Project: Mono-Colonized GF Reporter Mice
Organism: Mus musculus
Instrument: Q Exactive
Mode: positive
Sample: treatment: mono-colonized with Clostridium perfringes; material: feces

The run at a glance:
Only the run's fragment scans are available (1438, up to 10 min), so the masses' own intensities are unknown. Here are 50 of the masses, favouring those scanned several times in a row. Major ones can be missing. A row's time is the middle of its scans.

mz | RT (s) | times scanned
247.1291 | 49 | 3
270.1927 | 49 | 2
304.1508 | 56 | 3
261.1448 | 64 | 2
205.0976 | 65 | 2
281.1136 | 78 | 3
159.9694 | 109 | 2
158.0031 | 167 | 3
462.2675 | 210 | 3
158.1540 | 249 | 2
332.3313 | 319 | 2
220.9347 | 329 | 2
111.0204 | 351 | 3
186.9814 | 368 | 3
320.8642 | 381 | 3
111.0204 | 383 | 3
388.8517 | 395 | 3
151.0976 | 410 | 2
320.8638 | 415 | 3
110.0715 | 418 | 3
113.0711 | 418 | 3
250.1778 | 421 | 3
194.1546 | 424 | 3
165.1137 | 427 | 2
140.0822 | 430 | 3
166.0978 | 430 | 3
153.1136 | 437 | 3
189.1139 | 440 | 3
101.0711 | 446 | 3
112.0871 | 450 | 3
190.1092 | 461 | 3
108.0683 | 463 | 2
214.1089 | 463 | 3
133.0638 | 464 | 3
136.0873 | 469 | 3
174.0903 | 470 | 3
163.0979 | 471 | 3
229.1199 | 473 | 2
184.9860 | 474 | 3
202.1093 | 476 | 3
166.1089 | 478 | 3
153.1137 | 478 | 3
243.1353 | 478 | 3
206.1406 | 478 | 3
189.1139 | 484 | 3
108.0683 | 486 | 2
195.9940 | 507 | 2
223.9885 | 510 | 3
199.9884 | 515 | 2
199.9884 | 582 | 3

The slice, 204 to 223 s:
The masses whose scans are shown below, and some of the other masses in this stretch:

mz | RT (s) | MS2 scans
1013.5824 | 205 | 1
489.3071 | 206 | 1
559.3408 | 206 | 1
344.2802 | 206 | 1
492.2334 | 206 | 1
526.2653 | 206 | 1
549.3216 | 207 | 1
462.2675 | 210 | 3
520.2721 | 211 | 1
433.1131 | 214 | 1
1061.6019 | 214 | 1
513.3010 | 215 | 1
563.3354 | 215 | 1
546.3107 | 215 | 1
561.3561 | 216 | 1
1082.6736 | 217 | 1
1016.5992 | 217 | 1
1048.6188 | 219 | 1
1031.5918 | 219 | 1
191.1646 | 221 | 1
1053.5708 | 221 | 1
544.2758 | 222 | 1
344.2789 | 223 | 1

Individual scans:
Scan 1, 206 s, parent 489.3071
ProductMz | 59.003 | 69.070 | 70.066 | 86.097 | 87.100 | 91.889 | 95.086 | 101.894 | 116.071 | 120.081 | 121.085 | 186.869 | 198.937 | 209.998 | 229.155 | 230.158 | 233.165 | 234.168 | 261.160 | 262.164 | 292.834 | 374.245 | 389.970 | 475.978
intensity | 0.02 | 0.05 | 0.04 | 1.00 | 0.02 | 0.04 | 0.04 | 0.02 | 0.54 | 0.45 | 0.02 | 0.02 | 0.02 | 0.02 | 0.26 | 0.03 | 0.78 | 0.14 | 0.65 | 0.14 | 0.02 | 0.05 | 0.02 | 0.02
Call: Likely formula C26H40N4O5 ([M+H]+, ion C26H41N4O5+). Class: Polypeptides.
Assigned peaks: 374.245 C21H32N3O3+; 261.160 C15H21N2O2+; 233.165 C14H21N2O+; 229.155 C11H21N2O3+; 120.081 C8H10N+; 116.071 C5H10NO2+; 95.086 C7H11+; 86.097 C5H12N+; 69.070 C5H9+
Structure candidates for C26H40N4O5 [M+H]+, most likely first: CCC(C)C(N)C(=O)NC(Cc1ccccc1)C(=O)NC(C(=O)N1CCCC1C(=O)O)C(C)CC (in silico) (0.09); CCC(C)C(N)C(=O)NC(Cc1ccccc1)C(=O)NC(CC(C)C)C(=O)N1CCCC1C(=O)O (in silico) (0.03); CCC(C)C(NC(=O)C(Cc1ccccc1)NC(=O)C(N)CC(C)C)C(=O)N1CCCC1C(=O)O (in silico) (0.03); none of these (0.85)

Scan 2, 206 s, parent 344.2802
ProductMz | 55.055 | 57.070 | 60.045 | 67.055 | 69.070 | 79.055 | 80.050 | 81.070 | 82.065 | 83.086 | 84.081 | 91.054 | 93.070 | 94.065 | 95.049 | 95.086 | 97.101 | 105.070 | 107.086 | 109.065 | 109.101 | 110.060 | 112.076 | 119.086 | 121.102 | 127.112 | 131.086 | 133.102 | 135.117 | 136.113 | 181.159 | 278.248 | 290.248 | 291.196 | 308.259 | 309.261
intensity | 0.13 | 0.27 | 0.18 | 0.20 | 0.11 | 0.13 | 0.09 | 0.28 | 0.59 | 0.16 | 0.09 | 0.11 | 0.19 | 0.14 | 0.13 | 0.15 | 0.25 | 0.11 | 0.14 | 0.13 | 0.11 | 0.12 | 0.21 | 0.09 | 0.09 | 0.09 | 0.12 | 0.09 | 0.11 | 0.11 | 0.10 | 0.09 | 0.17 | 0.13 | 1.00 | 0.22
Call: Ion formula C19H38NO4+; adduct and structure open.
Assigned peaks: 308.259 C19H34NO2+; 290.248 C19H32NO+; 278.248 C18H32NO+; 181.159 C12H21O+; 136.113 C9H14N+; 135.117 C10H15+; 133.102 C10H13+; 131.086 C10H11+; 127.112 C8H15O+; 121.102 C9H13+; 119.086 C9H11+; 112.076 C6H10NO+; 110.060 C6H8NO+; 109.101 C8H13+; 109.065 C7H9O+; 107.086 C8H11+; 105.070 C8H9+; 97.101 C7H13+; 95.086 C7H11+; 95.049 C6H7O+; 94.065 C6H8N+; 93.070 C7H9+; 91.054 C7H7+; 84.081 C5H10N+; 83.086 C6H11+; 82.065 C5H8N+; 81.070 C6H9+; 80.050 C5H6N+; 79.055 C6H7+; 69.070 C5H9+; 67.055 C5H7+; 60.045 C2H6NO+; 57.070 C4H9+; 55.055 C4H7+

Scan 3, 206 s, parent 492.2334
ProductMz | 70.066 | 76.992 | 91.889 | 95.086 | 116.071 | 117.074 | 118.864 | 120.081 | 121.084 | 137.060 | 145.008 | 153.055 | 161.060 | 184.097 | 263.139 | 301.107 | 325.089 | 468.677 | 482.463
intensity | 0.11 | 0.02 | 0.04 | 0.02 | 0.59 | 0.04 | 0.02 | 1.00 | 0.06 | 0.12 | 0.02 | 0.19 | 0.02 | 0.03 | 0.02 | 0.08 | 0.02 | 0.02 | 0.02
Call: Likely formula C24H33N3O8 ([M+H]+, ion C24H34N3O8+). Class: Carboxylic acids and derivatives.
Assigned peaks: 301.107 C17H17O5+; 153.055 C8H9O3+; 137.060 C8H9O2+; 120.081 C8H10N+; 116.071 C5H10NO2+; 70.066 C4H8N+

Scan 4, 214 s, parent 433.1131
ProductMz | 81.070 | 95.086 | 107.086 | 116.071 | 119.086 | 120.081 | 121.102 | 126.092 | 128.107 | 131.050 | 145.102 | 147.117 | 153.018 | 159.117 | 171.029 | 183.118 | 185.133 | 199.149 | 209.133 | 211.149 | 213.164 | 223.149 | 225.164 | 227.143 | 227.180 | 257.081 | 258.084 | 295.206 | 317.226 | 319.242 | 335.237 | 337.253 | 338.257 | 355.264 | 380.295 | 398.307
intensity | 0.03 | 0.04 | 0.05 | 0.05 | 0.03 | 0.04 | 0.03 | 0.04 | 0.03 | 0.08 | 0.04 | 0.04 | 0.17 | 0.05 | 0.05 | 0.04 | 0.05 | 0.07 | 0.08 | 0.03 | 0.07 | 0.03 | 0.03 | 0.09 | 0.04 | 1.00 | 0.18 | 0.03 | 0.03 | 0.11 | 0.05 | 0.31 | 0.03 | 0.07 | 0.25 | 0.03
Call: Ion formula C21H21O10+; adduct and structure open.
Assigned peaks: 257.081 C15H13O4+; 209.133 C16H17+; 185.133 C14H17+; 171.029 C7H7O5+; 159.117 C12H15+; 153.018 C7H5O4+; 145.102 C11H13+; 131.050 C9H7O+; 107.086 C8H11+; 95.086 C7H11+

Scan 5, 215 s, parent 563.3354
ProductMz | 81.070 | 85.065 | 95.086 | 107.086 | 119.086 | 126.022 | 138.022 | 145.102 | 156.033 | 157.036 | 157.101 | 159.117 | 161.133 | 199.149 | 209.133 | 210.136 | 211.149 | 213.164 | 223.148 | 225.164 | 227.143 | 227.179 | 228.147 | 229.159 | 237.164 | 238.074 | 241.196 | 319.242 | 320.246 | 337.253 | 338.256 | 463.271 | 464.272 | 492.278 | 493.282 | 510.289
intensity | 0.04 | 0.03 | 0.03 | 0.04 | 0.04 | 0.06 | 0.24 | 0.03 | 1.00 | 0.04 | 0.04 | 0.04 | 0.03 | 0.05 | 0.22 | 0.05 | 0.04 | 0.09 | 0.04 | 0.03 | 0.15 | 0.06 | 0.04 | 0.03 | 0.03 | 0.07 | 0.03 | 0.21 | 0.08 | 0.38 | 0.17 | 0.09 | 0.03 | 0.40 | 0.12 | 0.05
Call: [M+NH4]+ of C27H47NO8S, probably CC(CCC(=O)NC(CO)CS(=O)(=O)O)C1CCC2C3C(O)CC4CC(O)CCC4(C)C3CC(O)C12C. Class: Steroids and steroid derivatives.
Assigned peaks: 510.289 C27H44NO6S+; 492.278 C27H42NO5S+; 238.074 C8H16NO5S+ from *C(C)CCC(=O)NC(CO)CS(=O)(=O)O; 227.179 C17H23+; 227.143 C16H19O+; 213.164 C16H21+; 199.149 C15H19+; 159.117 C12H15+; 156.033 C3H10NO4S+; 138.022 C3H8NO3S+; 126.022 C2H8NO3S+; 107.086 C8H11+
Structure candidates for C27H47NO8S [M+NH4]+, most likely first: CC(CCC(=O)NC(CO)CS(=O)(=O)O)C1CCC2C3C(O)CC4CC(O)CCC4(C)C3CC(O)C12C (0.70); none of these (0.30)

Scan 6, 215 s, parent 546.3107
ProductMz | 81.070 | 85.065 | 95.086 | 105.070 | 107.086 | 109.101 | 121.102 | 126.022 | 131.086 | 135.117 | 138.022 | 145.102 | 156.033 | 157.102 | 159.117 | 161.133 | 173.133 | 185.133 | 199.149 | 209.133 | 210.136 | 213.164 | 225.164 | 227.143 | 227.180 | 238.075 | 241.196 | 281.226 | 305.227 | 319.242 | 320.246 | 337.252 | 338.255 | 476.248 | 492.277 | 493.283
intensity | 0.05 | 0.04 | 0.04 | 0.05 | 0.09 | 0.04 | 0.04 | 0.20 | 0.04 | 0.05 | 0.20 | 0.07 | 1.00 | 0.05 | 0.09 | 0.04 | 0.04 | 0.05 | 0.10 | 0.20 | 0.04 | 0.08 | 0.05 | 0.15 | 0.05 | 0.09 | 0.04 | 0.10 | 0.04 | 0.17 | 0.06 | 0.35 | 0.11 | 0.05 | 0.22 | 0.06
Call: Comes out with scan 5, and the two masses fit one molecule, C27H47NO8S, as [M+NH4]+ there and [M+H]+ here. The ion is then C27H48NO8S+.
Assigned peaks: 492.277 C27H42NO5S+; 337.252 C24H33O+; 319.242 C24H31+; 241.196 C18H25+; 238.075 C8H16NO5S+; 227.180 C17H23+; 227.143 C16H19O+; 225.164 C17H21+; 213.164 C16H21+; 209.133 C16H17+; 199.149 C15H19+; 185.133 C14H17+; 173.133 C13H17+; 161.133 C12H17+; 159.117 C12H15+; 157.102 C12H13+; 156.033 C3H10NO4S+; 145.102 C11H13+; 135.117 C10H15+; 131.086 C10H11+; 126.022 C2H8NO3S+; 121.102 C9H13+; 109.101 C8H13+; 107.086 C8H11+; 105.070 C8H9+; 95.086 C7H11+; 81.070 C6H9+

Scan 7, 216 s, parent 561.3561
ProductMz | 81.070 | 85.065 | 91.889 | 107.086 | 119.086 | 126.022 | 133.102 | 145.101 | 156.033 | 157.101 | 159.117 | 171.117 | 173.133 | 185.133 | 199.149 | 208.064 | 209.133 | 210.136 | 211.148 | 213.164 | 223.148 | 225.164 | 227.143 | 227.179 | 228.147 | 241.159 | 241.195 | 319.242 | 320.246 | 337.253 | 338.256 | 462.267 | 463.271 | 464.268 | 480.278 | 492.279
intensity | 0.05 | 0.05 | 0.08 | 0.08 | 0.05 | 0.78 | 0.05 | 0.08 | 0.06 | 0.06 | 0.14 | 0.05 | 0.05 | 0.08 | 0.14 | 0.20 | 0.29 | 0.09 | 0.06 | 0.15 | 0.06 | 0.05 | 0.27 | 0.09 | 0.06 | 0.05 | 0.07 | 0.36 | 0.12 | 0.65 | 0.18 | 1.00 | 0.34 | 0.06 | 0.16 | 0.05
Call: Likely formula C28H49NO7S ([M+NH4]+, ion C28H53N2O7S+).
Assigned peaks: 480.278 C26H42NO5S+; 464.268 C22H42NO7S+; 462.267 C26H40NO4S+; 337.253 C16H37N2O3S+; 319.242 C16H35N2O2S+; 241.195 C18H25+; 241.159 C17H21O+; 227.179 C17H23+; 227.143 C16H19O+; 225.164 C17H21+; 213.164 C16H21+; 211.148 C16H19+; 208.064 C7H14NO4S+; 199.149 C15H19+; 185.133 C14H17+; 173.133 C13H17+; 171.117 C13H15+; 159.117 C12H15+; 157.101 C12H13+; 156.033 C3H10NO4S+; 145.101 C11H13+; 133.102 C10H13+; 126.022 C2H8NO3S+; 119.086 C9H11+; 107.086 C8H11+; 85.065 C5H9O+; 81.070 C6H9+

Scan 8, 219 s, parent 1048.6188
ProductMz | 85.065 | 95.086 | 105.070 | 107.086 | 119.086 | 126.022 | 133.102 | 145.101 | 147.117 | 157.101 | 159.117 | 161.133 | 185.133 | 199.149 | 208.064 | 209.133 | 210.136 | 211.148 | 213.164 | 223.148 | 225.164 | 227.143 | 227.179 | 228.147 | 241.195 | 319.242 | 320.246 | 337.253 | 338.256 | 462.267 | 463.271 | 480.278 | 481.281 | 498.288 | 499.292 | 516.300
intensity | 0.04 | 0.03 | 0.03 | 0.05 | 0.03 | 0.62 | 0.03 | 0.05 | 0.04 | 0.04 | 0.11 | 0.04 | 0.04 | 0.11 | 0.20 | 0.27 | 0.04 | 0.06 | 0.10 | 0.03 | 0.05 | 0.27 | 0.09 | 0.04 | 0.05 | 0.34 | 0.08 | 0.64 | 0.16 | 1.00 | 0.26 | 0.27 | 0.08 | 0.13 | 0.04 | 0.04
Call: [2M+NH4]+ of C26H45NO7S; probably Taurocholic acid, CC(CCC(=O)NCCS(=O)(=O)O)C1CCC2C3C(O)CC4CC(O)CCC4(C)C3CC(O)C12C or a near isomer. Class: Steroids and steroid derivatives. Another ion of the same compound would help confirm this.
Assigned peaks: 241.195 C18H25+; 227.179 C17H23+; 227.143 C16H19O+; 225.164 C17H21+; 213.164 C16H21+; 211.148 C16H19+; 208.064 C7H14NO4S+; 199.149 C15H19+; 185.133 C14H17+; 159.117 C12H15+; 157.101 C12H13+; 147.117 C11H15+; 145.101 C11H13+; 126.022 C2H8NO3S+; 107.086 C8H11+

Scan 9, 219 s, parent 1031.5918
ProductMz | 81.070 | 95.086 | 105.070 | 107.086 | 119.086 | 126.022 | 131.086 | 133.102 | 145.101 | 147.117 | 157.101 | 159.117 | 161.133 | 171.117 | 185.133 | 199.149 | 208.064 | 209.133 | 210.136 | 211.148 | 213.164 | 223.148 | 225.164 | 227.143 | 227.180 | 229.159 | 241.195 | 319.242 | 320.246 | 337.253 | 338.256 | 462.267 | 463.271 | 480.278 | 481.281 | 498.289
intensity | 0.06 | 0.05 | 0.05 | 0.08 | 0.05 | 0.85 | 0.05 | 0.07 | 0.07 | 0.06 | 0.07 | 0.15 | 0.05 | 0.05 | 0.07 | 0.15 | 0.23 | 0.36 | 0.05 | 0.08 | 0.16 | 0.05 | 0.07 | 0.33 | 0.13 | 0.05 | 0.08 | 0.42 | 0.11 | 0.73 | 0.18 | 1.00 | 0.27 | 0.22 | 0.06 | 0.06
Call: Comes out with scan 8, and together they fit one molecule, C26H45NO7S, as [2M+NH4]+ there and [2M+H]+ here. So this ion is probably C52H91N2O14S2+.
Assigned peaks: 462.267 C26H40NO4S+; 241.195 C18H25+; 229.159 C16H21O+; 227.180 C17H23+; 227.143 C16H19O+; 225.164 C17H21+; 213.164 C16H21+; 211.148 C16H19+; 208.064 C7H14NO4S+; 199.149 C15H19+; 185.133 C14H17+; 171.117 C13H15+; 161.133 C12H17+; 159.117 C12H15+; 157.101 C12H13+; 147.117 C11H15+; 145.101 C11H13+; 133.102 C10H13+; 131.086 C10H11+; 126.022 C2H8NO3S+; 119.086 C9H11+; 107.086 C8H11+; 105.070 C8H9+; 95.086 C7H11+; 81.070 C6H9+

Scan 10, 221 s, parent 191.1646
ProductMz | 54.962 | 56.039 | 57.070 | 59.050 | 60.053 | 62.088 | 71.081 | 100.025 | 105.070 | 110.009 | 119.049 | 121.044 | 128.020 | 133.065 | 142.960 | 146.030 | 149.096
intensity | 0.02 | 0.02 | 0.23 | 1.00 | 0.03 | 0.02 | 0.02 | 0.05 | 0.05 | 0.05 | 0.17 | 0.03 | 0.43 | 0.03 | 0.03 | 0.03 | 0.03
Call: Likely formula C10H22O3 ([M+H]+, ion C10H23O3+). Class: Organooxygen compounds.
Assigned peaks: 59.050 C3H7O+; 57.070 C4H9+
Structure candidates for C10H22O3 [M+H]+, most likely first: 1-(1-butoxypropan-2-yloxy)propan-2-ol, CCCCOCC(C)OCC(C)O (0.27); 2-(2-butoxypropoxy)propan-1-ol, CCCCOC(C)COC(C)CO (0.05); 3-(3-butoxypropoxy)propan-1-ol, CCCCOCCCOCCCO (in silico) (0.03); 1-(2-butoxypropoxy)propan-2-ol, CCCCOC(C)COCC(C)O (0.03); none of these (0.62)

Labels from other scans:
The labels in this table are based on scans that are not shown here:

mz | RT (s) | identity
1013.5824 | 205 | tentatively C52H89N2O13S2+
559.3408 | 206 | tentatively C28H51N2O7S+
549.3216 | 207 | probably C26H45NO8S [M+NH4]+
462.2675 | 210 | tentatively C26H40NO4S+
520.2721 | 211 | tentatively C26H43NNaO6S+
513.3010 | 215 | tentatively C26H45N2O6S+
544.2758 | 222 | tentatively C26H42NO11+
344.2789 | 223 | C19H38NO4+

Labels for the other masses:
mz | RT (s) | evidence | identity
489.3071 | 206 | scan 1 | probably C26H40N4O5 [M+H]+
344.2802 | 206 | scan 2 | C19H38NO4+
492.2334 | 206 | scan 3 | probably C24H33N3O8 [M+H]+
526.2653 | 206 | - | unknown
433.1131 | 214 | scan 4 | C21H21O10+
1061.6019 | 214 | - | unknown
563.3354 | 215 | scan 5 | likely CC(CCC(=O)NC(CO)CS(=O)(=O)O)C1CCC2C3C(O)CC4CC(O)CCC4(C)C3CC(O)C12C, C27H47NO8S [M+NH4]+
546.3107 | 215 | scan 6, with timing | probably [M+H]+ of the molecule that gives 563.3354 (C27H47NO8S)
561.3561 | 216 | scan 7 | probably C28H49NO7S [M+NH4]+
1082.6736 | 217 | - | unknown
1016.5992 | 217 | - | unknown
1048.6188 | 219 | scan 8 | likely Taurocholic acid or an isomer, C26H45NO7S [2M+NH4]+
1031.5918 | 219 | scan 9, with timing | probably [2M+H]+ of the molecule that gives 1048.6188 (likely Taurocholic acid or an isomer)
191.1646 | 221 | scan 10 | probably C10H22O3 [M+H]+
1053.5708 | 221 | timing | probably [2M+Na]+ of the molecule that gives 1048.6188 (likely Taurocholic acid or an isomer)

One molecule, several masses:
- At 215 s, 2 masses probably come from one molecule, likely CC(CCC(=O)NC(CO)CS(=O)(=O)O)C1CCC2C3C(O)CC4CC(O)CCC4(C)C3CC(O)C12C (C27H47NO8S): 563.3354 [M+NH4]+ and 546.3107 [M+H]+.
- At 219 s, 3 masses probably come from one molecule, likely Taurocholic acid or an isomer (C26H45NO7S): 1048.6188 [2M+NH4]+, 1031.5918 [2M+H]+ and 1053.5708 [2M+Na]+.